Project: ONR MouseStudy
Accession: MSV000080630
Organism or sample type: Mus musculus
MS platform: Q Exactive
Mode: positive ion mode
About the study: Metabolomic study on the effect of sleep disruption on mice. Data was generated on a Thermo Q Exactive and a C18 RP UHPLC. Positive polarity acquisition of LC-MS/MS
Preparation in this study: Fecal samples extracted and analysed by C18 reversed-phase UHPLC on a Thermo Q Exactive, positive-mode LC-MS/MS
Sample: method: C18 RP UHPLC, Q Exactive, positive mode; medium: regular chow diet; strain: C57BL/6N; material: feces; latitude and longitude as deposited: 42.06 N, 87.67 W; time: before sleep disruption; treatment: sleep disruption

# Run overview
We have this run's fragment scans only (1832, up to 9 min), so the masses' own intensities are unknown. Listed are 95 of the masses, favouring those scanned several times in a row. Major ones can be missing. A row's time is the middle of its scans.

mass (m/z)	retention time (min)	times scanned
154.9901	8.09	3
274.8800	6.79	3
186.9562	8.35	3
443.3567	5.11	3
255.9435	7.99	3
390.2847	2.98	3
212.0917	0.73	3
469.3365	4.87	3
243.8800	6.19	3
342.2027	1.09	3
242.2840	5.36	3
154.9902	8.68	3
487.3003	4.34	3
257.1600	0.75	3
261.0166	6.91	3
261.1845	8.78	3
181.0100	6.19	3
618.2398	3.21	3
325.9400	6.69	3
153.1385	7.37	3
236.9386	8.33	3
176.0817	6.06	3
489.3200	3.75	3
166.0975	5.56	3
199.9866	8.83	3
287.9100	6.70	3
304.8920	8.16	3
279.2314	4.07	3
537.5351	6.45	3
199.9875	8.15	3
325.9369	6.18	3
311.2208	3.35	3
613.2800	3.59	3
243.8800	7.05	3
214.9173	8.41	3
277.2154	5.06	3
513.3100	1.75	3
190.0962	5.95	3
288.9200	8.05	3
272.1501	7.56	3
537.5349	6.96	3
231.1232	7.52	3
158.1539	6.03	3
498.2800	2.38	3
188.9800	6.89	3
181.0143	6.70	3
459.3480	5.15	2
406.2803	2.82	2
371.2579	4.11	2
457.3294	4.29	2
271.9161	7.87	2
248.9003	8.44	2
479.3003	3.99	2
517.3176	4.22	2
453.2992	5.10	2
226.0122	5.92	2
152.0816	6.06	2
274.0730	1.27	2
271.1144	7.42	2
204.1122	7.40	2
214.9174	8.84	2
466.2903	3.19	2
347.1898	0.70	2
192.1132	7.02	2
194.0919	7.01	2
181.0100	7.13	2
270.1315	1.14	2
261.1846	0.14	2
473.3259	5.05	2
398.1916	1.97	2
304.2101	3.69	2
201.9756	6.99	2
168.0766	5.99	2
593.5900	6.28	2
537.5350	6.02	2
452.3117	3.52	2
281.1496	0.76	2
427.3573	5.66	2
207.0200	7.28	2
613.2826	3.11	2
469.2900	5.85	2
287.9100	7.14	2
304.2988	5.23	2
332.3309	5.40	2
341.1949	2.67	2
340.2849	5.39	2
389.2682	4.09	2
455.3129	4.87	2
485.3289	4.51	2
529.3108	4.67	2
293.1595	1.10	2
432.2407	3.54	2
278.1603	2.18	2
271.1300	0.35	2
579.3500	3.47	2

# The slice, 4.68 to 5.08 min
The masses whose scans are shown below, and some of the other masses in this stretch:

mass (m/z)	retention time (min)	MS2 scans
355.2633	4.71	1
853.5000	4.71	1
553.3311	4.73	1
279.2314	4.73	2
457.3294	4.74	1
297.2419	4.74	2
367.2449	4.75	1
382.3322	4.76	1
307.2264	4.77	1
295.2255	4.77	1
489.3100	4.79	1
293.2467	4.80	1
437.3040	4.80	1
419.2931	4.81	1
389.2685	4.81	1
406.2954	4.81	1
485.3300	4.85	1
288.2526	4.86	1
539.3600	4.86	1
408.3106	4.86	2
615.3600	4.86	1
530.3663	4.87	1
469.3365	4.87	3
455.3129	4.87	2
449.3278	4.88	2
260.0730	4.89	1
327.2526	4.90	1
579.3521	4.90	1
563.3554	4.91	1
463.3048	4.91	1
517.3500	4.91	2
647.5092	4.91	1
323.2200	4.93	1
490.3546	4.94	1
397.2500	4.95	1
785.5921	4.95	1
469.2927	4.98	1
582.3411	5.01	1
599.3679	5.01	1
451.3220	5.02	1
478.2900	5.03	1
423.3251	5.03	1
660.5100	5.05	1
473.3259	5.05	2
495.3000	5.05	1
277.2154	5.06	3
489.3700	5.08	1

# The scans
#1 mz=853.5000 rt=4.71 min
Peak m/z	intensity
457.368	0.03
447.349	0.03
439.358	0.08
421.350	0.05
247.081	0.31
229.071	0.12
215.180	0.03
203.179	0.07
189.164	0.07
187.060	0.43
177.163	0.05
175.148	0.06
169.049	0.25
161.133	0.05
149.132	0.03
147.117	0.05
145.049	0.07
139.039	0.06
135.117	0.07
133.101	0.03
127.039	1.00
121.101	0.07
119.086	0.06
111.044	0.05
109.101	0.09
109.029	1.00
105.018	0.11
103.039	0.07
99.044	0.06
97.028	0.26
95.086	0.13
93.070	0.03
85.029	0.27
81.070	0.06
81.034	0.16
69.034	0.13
Likely formula C45H72O15 ([M+H]+, ion C45H73O15+). Estimated probability 0.96.
Assigned peaks: 69.034 C4H5O+ | 81.034 C5H5O+ | 81.070 C6H9+ | 85.029 C4H5O2+ | 95.086 C7H11+ | 97.028 C5H5O2+ | 99.044 C5H7O2+ | 103.039 C4H7O3+ | 105.018 C3H5O4+ | 109.029 C6H5O2+ | 109.101 C8H13+ | 111.044 C6H7O2+ | 119.086 C9H11+ | 127.039 C6H7O3+ | 135.117 C10H15+ | 139.039 C7H7O3+ | 145.049 C6H9O4+ | 147.117 C11H15+ | 161.133 C12H17+ | 169.049 C8H9O4+ | 175.148 C13H19+ | 177.163 C13H21+ | 187.060 C8H11O5+ | 189.164 C14H21+ | 203.179 C15H23+ | 229.071 C10H13O6+ | 247.081 C10H15O7+ | 421.350 C23H49O6+ | 439.358 C30H47O2+

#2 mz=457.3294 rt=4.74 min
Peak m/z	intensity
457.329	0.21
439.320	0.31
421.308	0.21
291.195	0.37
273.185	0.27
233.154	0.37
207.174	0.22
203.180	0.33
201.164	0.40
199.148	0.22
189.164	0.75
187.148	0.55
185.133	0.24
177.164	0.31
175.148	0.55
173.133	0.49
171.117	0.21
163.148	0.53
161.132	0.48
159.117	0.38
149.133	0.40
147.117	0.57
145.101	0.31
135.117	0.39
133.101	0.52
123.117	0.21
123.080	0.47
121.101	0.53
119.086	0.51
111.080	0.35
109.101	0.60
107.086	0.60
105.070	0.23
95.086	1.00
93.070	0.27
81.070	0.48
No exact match. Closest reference: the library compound, CC(=CCCC(C)C1CCC2(C)C3=CCC4C(C)(C)C(=O)CCC4(C)C3CCC12C)C(=O)O ([M+H]+ 455.3520), shifted by +1.9793 (+O -CH2). Formula C29H44O4, [M+H]+. The link is tentative.
Assigned peaks: 81.070 C6H9+ | 93.070 C7H9+ | 95.086 C7H11+ | 105.070 C8H9+ | 107.086 C8H11+ | 109.101 C8H13+ | 111.080 C7H11O+ | 119.086 C9H11+ | 123.080 C8H11O+ | 123.117 C9H15+ | 133.101 C10H13+ | 135.117 C10H15+ | 145.101 C11H13+ | 147.117 C11H15+ | 149.133 C11H17+ | 159.117 C12H15+ | 161.132 C12H17+ | 163.148 C12H19+ | 171.117 C13H15+ | 173.133 C13H17+ | 175.148 C13H19+ | 187.148 C14H19+ | 189.164 C14H21+ | 199.148 C15H19+ | 201.164 C15H21+ | 203.180 C15H23+ | 207.174 C14H23O+ | 439.320 C29H43O3+ (H2O lost) | 457.329 C29H45O4+ (precursor)

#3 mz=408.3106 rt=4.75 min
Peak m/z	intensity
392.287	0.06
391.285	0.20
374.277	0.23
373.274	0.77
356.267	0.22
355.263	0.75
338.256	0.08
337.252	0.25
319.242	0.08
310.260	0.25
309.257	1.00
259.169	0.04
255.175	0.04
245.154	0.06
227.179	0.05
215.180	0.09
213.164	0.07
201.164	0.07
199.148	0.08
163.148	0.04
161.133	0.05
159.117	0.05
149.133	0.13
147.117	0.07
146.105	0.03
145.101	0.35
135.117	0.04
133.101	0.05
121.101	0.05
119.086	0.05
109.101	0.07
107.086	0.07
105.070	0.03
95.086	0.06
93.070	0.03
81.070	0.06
Level 3: C24H38O4 | [M+NH4]+ | 12-Ketolithocholic acid or isomer | CC(CCC(=O)O)C1CCC2C3CCC4CC(O)CCC4(C)C3CC(=O)C12C.
Assigned peaks: 81.070 C6H9+ | 93.070 C7H9+ | 95.086 C7H11+ | 105.070 C8H9+ | 107.086 C8H11+ | 109.101 C8H13+ | 119.086 C9H11+ | 133.101 C10H13+ | 135.117 C10H15+ | 145.101 C11H13+ | 147.117 C11H15+ | 149.133 C11H17+ | 159.117 C12H15+ | 161.133 C12H17+ | 163.148 C12H19+ | 199.148 C15H19+ | 201.164 C15H21+ | 213.164 C16H21+ | 215.180 C16H23+ | 309.257 C23H33+ | 337.252 C24H33O+ | 355.263 C24H35O2+ (2 H2O + NH3 lost) | 373.274 C24H37O3+ (H2O + NH3 lost) | 391.285 C24H39O4+ (NH3 lost)

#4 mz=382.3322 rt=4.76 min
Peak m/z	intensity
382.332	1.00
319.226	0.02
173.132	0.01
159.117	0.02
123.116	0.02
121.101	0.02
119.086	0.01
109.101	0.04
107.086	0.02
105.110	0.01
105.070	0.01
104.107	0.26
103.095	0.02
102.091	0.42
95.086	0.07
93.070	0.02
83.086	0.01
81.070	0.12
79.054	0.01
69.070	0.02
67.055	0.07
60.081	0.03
Ion formula C23H44NO3+; adduct and structure open. Estimated probability 1.00.
Assigned peaks: 60.081 C3H10N+ | 67.055 C5H7+ | 69.070 C5H9+ | 81.070 C6H9+ | 93.070 C7H9+ | 95.086 C7H11+ | 102.091 C5H12NO+ | 104.107 C5H14NO+ | 107.086 C8H11+ | 109.101 C8H13+ | 382.332 C23H44NO3+ (precursor)

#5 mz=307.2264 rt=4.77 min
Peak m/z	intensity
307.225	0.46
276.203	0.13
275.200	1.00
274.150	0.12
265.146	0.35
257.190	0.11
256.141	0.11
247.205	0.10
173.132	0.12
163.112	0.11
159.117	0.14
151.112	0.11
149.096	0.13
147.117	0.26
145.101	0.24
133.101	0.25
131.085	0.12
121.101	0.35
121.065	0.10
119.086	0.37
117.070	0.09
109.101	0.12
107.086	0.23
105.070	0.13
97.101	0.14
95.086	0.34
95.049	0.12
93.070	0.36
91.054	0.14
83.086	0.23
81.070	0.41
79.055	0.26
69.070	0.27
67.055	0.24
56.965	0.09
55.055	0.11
Ion formula C19H31O3+; adduct and structure open. Estimated probability 1.00.
Assigned peaks: 55.055 C4H7+ | 67.055 C5H7+ | 69.070 C5H9+ | 79.055 C6H7+ | 81.070 C6H9+ | 83.086 C6H11+ | 91.054 C7H7+ | 93.070 C7H9+ | 95.049 C6H7O+ | 95.086 C7H11+ | 97.101 C7H13+ | 105.070 C8H9+ | 107.086 C8H11+ | 109.101 C8H13+ | 117.070 C9H9+ | 119.086 C9H11+ | 121.065 C8H9O+ | 131.085 C10H11+ | 133.101 C10H13+ | 145.101 C11H13+ | 147.117 C11H15+ | 149.096 C10H13O+ | 151.112 C10H15O+ | 159.117 C12H15+ | 163.112 C11H15O+ | 173.132 C13H17+ | 247.205 C17H27O+ (C2H4O2 lost) | 257.190 C18H25O+ | 275.200 C18H27O2+ (CH4O lost) | 307.225 C19H31O3+ (precursor)
Possible structures for C19H30O3 [M+H]+ (probability): CCC=CCC1C(=O)C=CC1CCCCCCCC(=O)OC: 10% | something else: 90%

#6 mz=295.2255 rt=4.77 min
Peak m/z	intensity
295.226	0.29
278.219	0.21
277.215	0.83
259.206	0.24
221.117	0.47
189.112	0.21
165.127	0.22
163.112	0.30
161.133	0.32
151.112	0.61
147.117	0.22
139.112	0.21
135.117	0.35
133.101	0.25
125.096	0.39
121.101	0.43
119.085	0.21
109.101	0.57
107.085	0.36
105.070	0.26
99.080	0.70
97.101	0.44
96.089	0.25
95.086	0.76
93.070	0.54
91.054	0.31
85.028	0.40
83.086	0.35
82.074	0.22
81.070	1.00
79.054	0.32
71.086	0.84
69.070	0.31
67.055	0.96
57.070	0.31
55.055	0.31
Ion formula C18H31O3+; adduct and structure open. Estimated probability 1.00.
Assigned peaks: 55.055 C4H7+ | 57.070 C4H9+ | 67.055 C5H7+ | 69.070 C5H9+ | 71.086 C5H11+ | 79.054 C6H7+ | 81.070 C6H9+ | 83.086 C6H11+ | 85.028 C4H5O2+ | 91.054 C7H7+ | 93.070 C7H9+ | 95.086 C7H11+ | 97.101 C7H13+ | 99.080 C6H11O+ | 105.070 C8H9+ | 107.085 C8H11+ | 109.101 C8H13+ | 119.085 C9H11+ | 125.096 C8H13O+ | 133.101 C10H13+ | 135.117 C10H15+ | 139.112 C9H15O+ | 147.117 C11H15+ | 151.112 C10H15O+ | 161.133 C12H17+ | 163.112 C11H15O+ | 165.127 C11H17O+ | 259.206 C18H27O+ (2 H2O lost) | 277.215 C18H29O2+ (H2O lost) | 295.226 C18H31O3+ (precursor)

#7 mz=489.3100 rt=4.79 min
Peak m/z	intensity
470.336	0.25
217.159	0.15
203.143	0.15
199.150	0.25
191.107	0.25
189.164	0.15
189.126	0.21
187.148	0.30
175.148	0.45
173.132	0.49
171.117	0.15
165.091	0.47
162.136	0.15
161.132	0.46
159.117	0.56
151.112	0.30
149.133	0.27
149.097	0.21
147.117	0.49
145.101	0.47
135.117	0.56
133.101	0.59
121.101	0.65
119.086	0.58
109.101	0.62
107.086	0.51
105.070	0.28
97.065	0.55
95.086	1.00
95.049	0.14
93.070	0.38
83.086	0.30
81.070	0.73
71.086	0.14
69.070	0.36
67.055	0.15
Small ions: 171.117 C13H15+, 161.132 C12H17+, 159.117 C12H15+, 149.133 C11H17+, 149.097 C10H13O+, 147.117 C11H15+, 145.101 C11H13+, 135.117 C10H15+, 133.101 C10H13+, 119.086 C9H11+, 109.101 C8H13+, 107.086 C8H11+, 105.070 C8H9+, 95.086 C7H11+, 93.070 C7H9+, 83.086 C6H11+, 81.070 C6H9+, 71.086 C5H11+, 69.070 C5H9+, 67.055 C5H7+. Candidate ion formulas, none certain: C31H41N2O3+ 0.27. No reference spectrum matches.

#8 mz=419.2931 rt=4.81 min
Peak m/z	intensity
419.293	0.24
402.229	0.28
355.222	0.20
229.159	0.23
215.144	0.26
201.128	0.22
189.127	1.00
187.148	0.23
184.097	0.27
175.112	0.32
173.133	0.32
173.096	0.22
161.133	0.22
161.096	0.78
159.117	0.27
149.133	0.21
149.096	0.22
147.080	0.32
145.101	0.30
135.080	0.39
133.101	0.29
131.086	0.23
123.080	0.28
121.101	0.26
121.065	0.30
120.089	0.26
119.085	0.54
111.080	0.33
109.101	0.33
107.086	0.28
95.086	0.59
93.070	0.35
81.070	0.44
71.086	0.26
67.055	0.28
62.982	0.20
Ion formula C29H39O2+; adduct and structure open. This ion alone may not settle the call. Estimated probability 0.90.
Assigned peaks: 67.055 C5H7+ | 71.086 C5H11+ | 81.070 C6H9+ | 93.070 C7H9+ | 95.086 C7H11+ | 107.086 C8H11+ | 109.101 C8H13+ | 111.080 C7H11O+ | 119.085 C9H11+ | 121.065 C8H9O+ | 123.080 C8H11O+ | 131.086 C10H11+ | 133.101 C10H13+ | 135.080 C9H11O+ | 145.101 C11H13+ | 147.080 C10H11O+ | 149.096 C10H13O+ | 149.133 C11H17+ | 159.117 C12H15+ | 161.096 C11H13O+ | 161.133 C12H17+ | 173.096 C12H13O+ | 173.133 C13H17+ | 175.112 C12H15O+ | 187.148 C14H19+ | 189.127 C13H17O+ | 201.128 C14H17O+ | 215.144 C15H19O+ | 229.159 C16H21O+ | 419.293 C29H39O2+ (precursor)

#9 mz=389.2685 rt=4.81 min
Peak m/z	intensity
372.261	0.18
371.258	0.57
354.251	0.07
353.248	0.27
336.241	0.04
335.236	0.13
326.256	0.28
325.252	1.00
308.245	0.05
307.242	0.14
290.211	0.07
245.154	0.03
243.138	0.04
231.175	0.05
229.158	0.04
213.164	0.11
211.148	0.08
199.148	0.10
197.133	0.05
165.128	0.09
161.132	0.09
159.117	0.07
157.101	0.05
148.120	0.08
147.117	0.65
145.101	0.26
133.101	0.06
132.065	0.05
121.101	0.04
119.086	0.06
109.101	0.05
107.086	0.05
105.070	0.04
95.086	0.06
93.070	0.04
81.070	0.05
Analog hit: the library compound | CC(C=CC(=O)O)C1CCC2C3CCC4CC(O)CCC4(C)C3CC(O)C12C | [M+H-H2O]+ | delta +15.9949 | +O. Ion formula C24H37O4+. The formula is firmer than the structure.
Assigned peaks: 95.086 C7H11+ | 105.070 C8H9+ | 107.086 C8H11+ | 109.101 C8H13+ | 119.086 C9H11+ | 133.101 C10H13+ | 145.101 C11H13+ | 147.117 C11H15+ | 157.101 C12H13+ | 159.117 C12H15+ | 161.132 C12H17+ | 165.128 C11H17O+ | 199.148 C15H19+ | 211.148 C16H19+ | 213.164 C16H21+ | 229.158 C16H21O+ | 231.175 C16H23O+ | 245.154 C16H21O2+ | 325.252 C23H33O+ (CH2O2 + H2O lost) | 335.236 C24H31O+ (3 H2O lost) | 353.248 C24H33O2+ (2 H2O lost) | 371.258 C24H35O3+ (H2O lost)

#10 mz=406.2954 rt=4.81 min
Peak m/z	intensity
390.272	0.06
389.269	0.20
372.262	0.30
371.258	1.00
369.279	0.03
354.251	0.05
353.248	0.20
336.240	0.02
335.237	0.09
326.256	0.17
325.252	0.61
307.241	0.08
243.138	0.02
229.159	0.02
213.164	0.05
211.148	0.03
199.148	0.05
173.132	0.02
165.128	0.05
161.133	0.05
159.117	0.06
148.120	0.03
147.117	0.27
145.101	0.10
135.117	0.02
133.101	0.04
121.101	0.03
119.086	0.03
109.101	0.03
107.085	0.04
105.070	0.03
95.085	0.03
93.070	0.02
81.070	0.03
Likely formula C24H36O4 ([M+NH4]+, ion C24H40NO4+). Estimated probability 0.98.
Assigned peaks: 107.085 C8H11+ | 145.101 C11H13+ | 147.117 C11H15+ | 159.117 C12H15+ | 161.133 C12H17+ | 165.128 C11H17O+ | 199.148 C15H19+ | 213.164 C16H21+ | 307.241 C23H31+ | 325.252 C23H33O+ | 335.237 C24H31O+ | 353.248 C24H33O2+ (2 H2O + NH3 lost) | 371.258 C24H35O3+ (H2O + NH3 lost) | 389.269 C24H37O4+ (NH3 lost)
Possible structures for C24H36O4 [M+NH4]+ (probability): 3,12-Diketocholanic acid, CC(CCC(=O)O)C1CCC2C3CCC4CC(=O)CCC4(C)C3CC(=O)C12C: 45% | 3,7-Diketocholanic acid, CC(CCC(=O)O)C1CCC2C3C(=O)CC4CC(=O)CCC4(C)C3CCC12C: 7% | something else: 48%

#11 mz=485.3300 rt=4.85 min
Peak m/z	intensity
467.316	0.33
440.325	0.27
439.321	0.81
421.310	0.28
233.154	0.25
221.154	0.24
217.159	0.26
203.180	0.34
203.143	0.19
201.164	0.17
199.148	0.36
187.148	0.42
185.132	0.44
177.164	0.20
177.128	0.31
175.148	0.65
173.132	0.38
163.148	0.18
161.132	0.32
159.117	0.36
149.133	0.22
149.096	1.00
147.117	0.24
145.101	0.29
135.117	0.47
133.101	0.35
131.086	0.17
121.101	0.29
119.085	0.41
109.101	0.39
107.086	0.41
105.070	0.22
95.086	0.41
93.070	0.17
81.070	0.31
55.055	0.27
Likely formula C30H44O5 ([M+H]+, ion C30H45O5+). Estimated probability 0.95.
Assigned peaks: 55.055 C4H7+ | 81.070 C6H9+ | 93.070 C7H9+ | 95.086 C7H11+ | 105.070 C8H9+ | 107.086 C8H11+ | 109.101 C8H13+ | 119.085 C9H11+ | 131.086 C10H11+ | 133.101 C10H13+ | 135.117 C10H15+ | 145.101 C11H13+ | 147.117 C11H15+ | 149.096 C10H13O+ | 149.133 C11H17+ | 159.117 C12H15+ | 161.132 C12H17+ | 163.148 C12H19+ | 173.132 C13H17+ | 175.148 C13H19+ | 177.128 C12H17O+ | 177.164 C13H21+ | 185.132 C14H17+ | 187.148 C14H19+ | 199.148 C15H19+ | 201.164 C15H21+ | 203.143 C14H19O+ | 203.180 C15H23+ | 217.159 C15H21O+ | 221.154 C14H21O2+ | 233.154 C15H21O2+ | 421.310 C29H41O2+ (CH2O2 + H2O lost) | 439.321 C29H43O3+ (CH2O2 lost) | 467.316 C30H43O4+ (H2O lost)

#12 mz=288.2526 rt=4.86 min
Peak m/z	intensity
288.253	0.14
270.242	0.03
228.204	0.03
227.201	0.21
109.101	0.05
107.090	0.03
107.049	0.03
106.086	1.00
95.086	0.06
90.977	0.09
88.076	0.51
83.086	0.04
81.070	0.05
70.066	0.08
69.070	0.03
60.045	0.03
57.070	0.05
Putatively Lauryl diethanolamide (C16H33NO3, [M+H]+): CCCCCCCCCCCC(=O)N(CCO)CCO Chain, branch and double-bond positions are not determined.
Assigned peaks: 57.070 C4H9+ | 70.066 C4H8N+ | 81.070 C6H9+ | 83.086 C6H11+ | 88.076 C4H10NO+ | 95.086 C7H11+ | 106.086 C4H12NO2+ | 109.101 C8H13+ | 227.201 C14H27O2+ (C2H7NO lost) | 270.242 C16H32NO2+ (H2O lost) | 288.253 C16H34NO3+ (precursor)

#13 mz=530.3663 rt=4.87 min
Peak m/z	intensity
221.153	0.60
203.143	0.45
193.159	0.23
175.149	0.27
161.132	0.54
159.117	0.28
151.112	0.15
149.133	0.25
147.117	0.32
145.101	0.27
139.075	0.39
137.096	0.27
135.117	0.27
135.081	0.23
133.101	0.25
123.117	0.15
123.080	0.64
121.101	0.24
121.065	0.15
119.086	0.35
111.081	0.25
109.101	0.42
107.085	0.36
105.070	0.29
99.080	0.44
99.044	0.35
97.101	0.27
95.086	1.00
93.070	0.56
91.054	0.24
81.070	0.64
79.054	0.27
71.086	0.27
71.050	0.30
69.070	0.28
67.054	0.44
C28H52NO8+ fits the precursor's mass; [M+NH4]+ of C28H48O8. Structure not assigned.
Assigned peaks: 67.054 C5H7+ | 69.070 C5H9+ | 71.050 C4H7O+ | 71.086 C5H11+ | 79.054 C6H7+ | 81.070 C6H9+ | 91.054 C7H7+ | 93.070 C7H9+ | 95.086 C7H11+ | 97.101 C7H13+ | 99.044 C5H7O2+ | 99.080 C6H11O+ | 105.070 C8H9+ | 107.085 C8H11+ | 109.101 C8H13+ | 111.081 C7H11O+ | 119.086 C9H11+ | 121.065 C8H9O+ | 123.080 C8H11O+ | 123.117 C9H15+ | 133.101 C10H13+ | 135.081 C9H11O+ | 135.117 C10H15+ | 137.096 C9H13O+ | 139.075 C8H11O2+ | 145.101 C11H13+ | 147.117 C11H15+ | 149.133 C11H17+ | 151.112 C10H15O+ | 159.117 C12H15+ | 161.132 C12H17+ | 175.149 C13H19+ | 193.159 C13H21O+ | 203.143 C14H19O+ | 221.153 C14H21O2+

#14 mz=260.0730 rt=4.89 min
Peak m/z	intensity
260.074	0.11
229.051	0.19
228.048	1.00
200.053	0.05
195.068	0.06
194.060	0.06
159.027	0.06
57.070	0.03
Likely formula C14H13NO2S ([M+H]+, ion C14H14NO2S+). Estimated probability 0.94.
Assigned peaks: 159.027 C10H7S+ | 194.060 C13H8NO+ | 200.053 C12H10NS+ (C2H4O2 lost) | 228.048 C13H10NOS+ (CH4O lost) | 260.074 C14H14NO2S+ (precursor)

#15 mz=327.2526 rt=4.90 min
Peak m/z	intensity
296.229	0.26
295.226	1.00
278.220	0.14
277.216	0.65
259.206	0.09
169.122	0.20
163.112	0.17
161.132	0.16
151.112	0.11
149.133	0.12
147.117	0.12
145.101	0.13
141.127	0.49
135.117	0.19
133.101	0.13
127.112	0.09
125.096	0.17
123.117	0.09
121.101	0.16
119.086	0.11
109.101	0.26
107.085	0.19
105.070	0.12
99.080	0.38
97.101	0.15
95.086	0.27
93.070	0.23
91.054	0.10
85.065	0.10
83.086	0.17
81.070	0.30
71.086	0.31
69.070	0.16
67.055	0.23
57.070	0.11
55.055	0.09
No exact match. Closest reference: FA 18:1;O methyl ester ([M+H-H2O]+ 295.2632), shifted by +31.9898 (+O2). Ion formula C19H35O4+. Treat the relationship as a lead only.
Assigned peaks: 55.055 C4H7+ | 57.070 C4H9+ | 67.055 C5H7+ | 69.070 C5H9+ | 71.086 C5H11+ | 81.070 C6H9+ | 83.086 C6H11+ | 91.054 C7H7+ | 93.070 C7H9+ | 95.086 C7H11+ | 97.101 C7H13+ | 105.070 C8H9+ | 107.085 C8H11+ | 109.101 C8H13+ | 119.086 C9H11+ | 123.117 C9H15+ | 125.096 C8H13O+ | 133.101 C10H13+ | 135.117 C10H15+ | 147.117 C11H15+ | 149.133 C11H17+ | 151.112 C10H15O+ | 161.132 C12H17+ | 169.122 C10H17O2+ | 277.216 C18H29O2+ | 295.226 C18H31O3+ (CH4O lost)

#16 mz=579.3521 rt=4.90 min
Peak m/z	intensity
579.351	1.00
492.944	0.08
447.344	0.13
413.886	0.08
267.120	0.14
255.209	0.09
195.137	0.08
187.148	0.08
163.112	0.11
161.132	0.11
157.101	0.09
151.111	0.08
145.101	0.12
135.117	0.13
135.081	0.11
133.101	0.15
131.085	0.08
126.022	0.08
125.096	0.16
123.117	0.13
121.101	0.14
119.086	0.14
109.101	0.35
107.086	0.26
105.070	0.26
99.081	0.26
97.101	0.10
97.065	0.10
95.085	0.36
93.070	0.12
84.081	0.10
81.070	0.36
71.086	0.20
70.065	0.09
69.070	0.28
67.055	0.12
Small ions: 161.132 C12H17+, 157.101 C12H13+, 145.101 C11H13+, 135.117 C10H15+, 133.101 C10H13+, 131.085 C10H11+, 123.117 C9H15+, 119.086 C9H11+, 109.101 C8H13+, 107.086 C8H11+, 105.070 C8H9+, 97.101 C7H13+, 95.085 C7H11+, 93.070 C7H9+, 84.081 C5H10N+, 81.070 C6H9+, 71.086 C5H11+, 70.065 C4H8N+, 69.070 C5H9+, 67.055 C5H7+. Commonly read as 84.081 (lysine or pipecolate immonium), 70.065 (proline immonium), though other structures fit. No confident formula. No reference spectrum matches.

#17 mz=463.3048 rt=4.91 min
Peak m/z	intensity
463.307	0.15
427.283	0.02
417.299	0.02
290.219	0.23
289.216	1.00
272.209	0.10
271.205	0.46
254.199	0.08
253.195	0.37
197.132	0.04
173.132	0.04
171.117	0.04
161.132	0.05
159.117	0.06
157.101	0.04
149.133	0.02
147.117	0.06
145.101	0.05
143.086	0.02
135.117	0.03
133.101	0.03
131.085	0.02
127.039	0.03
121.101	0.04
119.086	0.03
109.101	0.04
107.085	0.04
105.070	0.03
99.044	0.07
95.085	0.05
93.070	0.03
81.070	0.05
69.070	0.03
Likely formula C27H42O6 ([M+H]+, ion C27H43O6+). Estimated probability 0.94.
Assigned peaks: 81.070 C6H9+ | 95.085 C7H11+ | 99.044 C5H7O2+ | 107.085 C8H11+ | 145.101 C11H13+ | 147.117 C11H15+ | 159.117 C12H15+ | 161.132 C12H17+ | 173.132 C13H17+ | 253.195 C19H25+ | 271.205 C19H27O+ | 289.216 C19H29O2+ | 463.307 C27H43O6+ (precursor)

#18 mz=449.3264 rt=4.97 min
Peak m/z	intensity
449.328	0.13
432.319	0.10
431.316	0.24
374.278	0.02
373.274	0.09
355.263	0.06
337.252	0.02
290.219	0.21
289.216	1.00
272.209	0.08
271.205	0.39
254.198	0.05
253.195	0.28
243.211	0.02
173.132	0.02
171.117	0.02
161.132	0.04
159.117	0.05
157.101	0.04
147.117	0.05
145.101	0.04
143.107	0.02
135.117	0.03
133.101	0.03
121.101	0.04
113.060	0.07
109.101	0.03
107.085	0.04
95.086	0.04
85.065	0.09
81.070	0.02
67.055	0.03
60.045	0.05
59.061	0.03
Likely formula C27H44O5 ([M+H]+, ion C27H45O5+). Estimated probability 0.99. Class: Steroids and steroid derivatives.
Assigned peaks: 85.065 C5H9O+ | 95.086 C7H11+ | 113.060 C6H9O2+ | 145.101 C11H13+ | 147.117 C11H15+ | 159.117 C12H15+ | 271.205 C19H27O+ | 289.216 C19H29O2+ | 355.263 C24H35O2+ | 373.274 C24H37O3+ (C3H8O2 lost) | 431.316 C27H43O4+ (H2O lost) | 449.328 C27H45O5+ (precursor)

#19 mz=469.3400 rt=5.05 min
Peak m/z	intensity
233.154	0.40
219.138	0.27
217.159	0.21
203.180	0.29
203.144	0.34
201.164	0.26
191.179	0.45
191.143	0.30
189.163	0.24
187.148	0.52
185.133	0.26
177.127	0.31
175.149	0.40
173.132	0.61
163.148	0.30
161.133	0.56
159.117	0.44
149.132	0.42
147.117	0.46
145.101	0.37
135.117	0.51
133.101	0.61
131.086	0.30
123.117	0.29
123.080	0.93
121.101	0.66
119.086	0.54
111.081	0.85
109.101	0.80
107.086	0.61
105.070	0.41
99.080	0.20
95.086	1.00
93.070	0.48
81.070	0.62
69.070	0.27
Small ions: 173.132 C13H17+, 163.148 C12H19+, 161.133 C12H17+, 159.117 C12H15+, 149.132 C11H17+, 147.117 C11H15+, 145.101 C11H13+, 135.117 C10H15+, 133.101 C10H13+, 131.086 C10H11+, 123.117 C9H15+, 119.086 C9H11+, 109.101 C8H13+, 107.086 C8H11+, 105.070 C8H9+, 95.086 C7H11+, 93.070 C7H9+, 81.070 C6H9+, 69.070 C5H9+. Candidate ion formulas, none certain: C29H45N2O3+ 0.16. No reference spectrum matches.

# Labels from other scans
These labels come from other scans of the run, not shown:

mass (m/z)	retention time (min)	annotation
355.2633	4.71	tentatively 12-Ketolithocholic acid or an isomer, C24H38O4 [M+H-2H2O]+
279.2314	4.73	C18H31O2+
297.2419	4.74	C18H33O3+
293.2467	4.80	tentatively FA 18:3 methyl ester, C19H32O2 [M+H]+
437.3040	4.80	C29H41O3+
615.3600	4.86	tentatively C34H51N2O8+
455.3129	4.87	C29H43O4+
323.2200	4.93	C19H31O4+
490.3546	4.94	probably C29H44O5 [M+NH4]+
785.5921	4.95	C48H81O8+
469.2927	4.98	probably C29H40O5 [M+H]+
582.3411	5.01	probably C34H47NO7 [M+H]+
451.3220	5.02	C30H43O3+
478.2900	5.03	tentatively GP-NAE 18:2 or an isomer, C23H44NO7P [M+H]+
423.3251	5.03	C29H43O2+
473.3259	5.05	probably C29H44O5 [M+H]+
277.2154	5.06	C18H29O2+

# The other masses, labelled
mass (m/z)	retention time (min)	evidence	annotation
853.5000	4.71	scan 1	probably C45H72O15 [M+H]+
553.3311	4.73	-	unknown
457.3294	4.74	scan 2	probably C29H44O4 [M+H]+
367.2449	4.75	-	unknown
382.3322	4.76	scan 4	C23H44NO3+
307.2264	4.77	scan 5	C19H31O3+
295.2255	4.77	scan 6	C18H31O3+
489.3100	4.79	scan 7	unknown
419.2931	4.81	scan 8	probably C29H39O2+
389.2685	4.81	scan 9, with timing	probably [M+H]+ of the molecule that gives 406.2954 (C24H36O4)
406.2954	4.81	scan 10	probably C24H36O4 [M+NH4]+
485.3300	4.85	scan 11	probably C30H44O5 [M+H]+
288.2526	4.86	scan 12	putatively Lauryl diethanolamide or an isomer, C16H33NO3 [M+H]+, usually a lab contaminant
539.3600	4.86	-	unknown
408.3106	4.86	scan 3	tentatively 12-Ketolithocholic acid or an isomer, C24H38O4 [M+NH4]+
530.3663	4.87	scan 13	probably C28H48O8 [M+NH4]+
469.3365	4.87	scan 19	unknown
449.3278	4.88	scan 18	probably C27H44O5 [M+H]+
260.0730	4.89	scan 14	probably C14H13NO2S [M+H]+
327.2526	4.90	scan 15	C19H35O4+
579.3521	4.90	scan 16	unknown
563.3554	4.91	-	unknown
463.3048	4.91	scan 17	probably C27H42O6 [M+H]+
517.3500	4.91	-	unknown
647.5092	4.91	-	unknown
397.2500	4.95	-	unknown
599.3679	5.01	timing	probably [M+NH4]+ of the molecule that gives 582.3411 (C34H47NO7)
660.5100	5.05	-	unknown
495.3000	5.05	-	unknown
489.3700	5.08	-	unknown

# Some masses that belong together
- At 4.81 min, 2 masses probably come from one molecule, C24H36O4: 406.2954 [M+NH4]+ and 389.2685 [M+H]+.
- At 5.01 min, 2 masses probably come from one molecule, C34H47NO7: 582.3411 [M+H]+ and 599.3679 [M+NH4]+.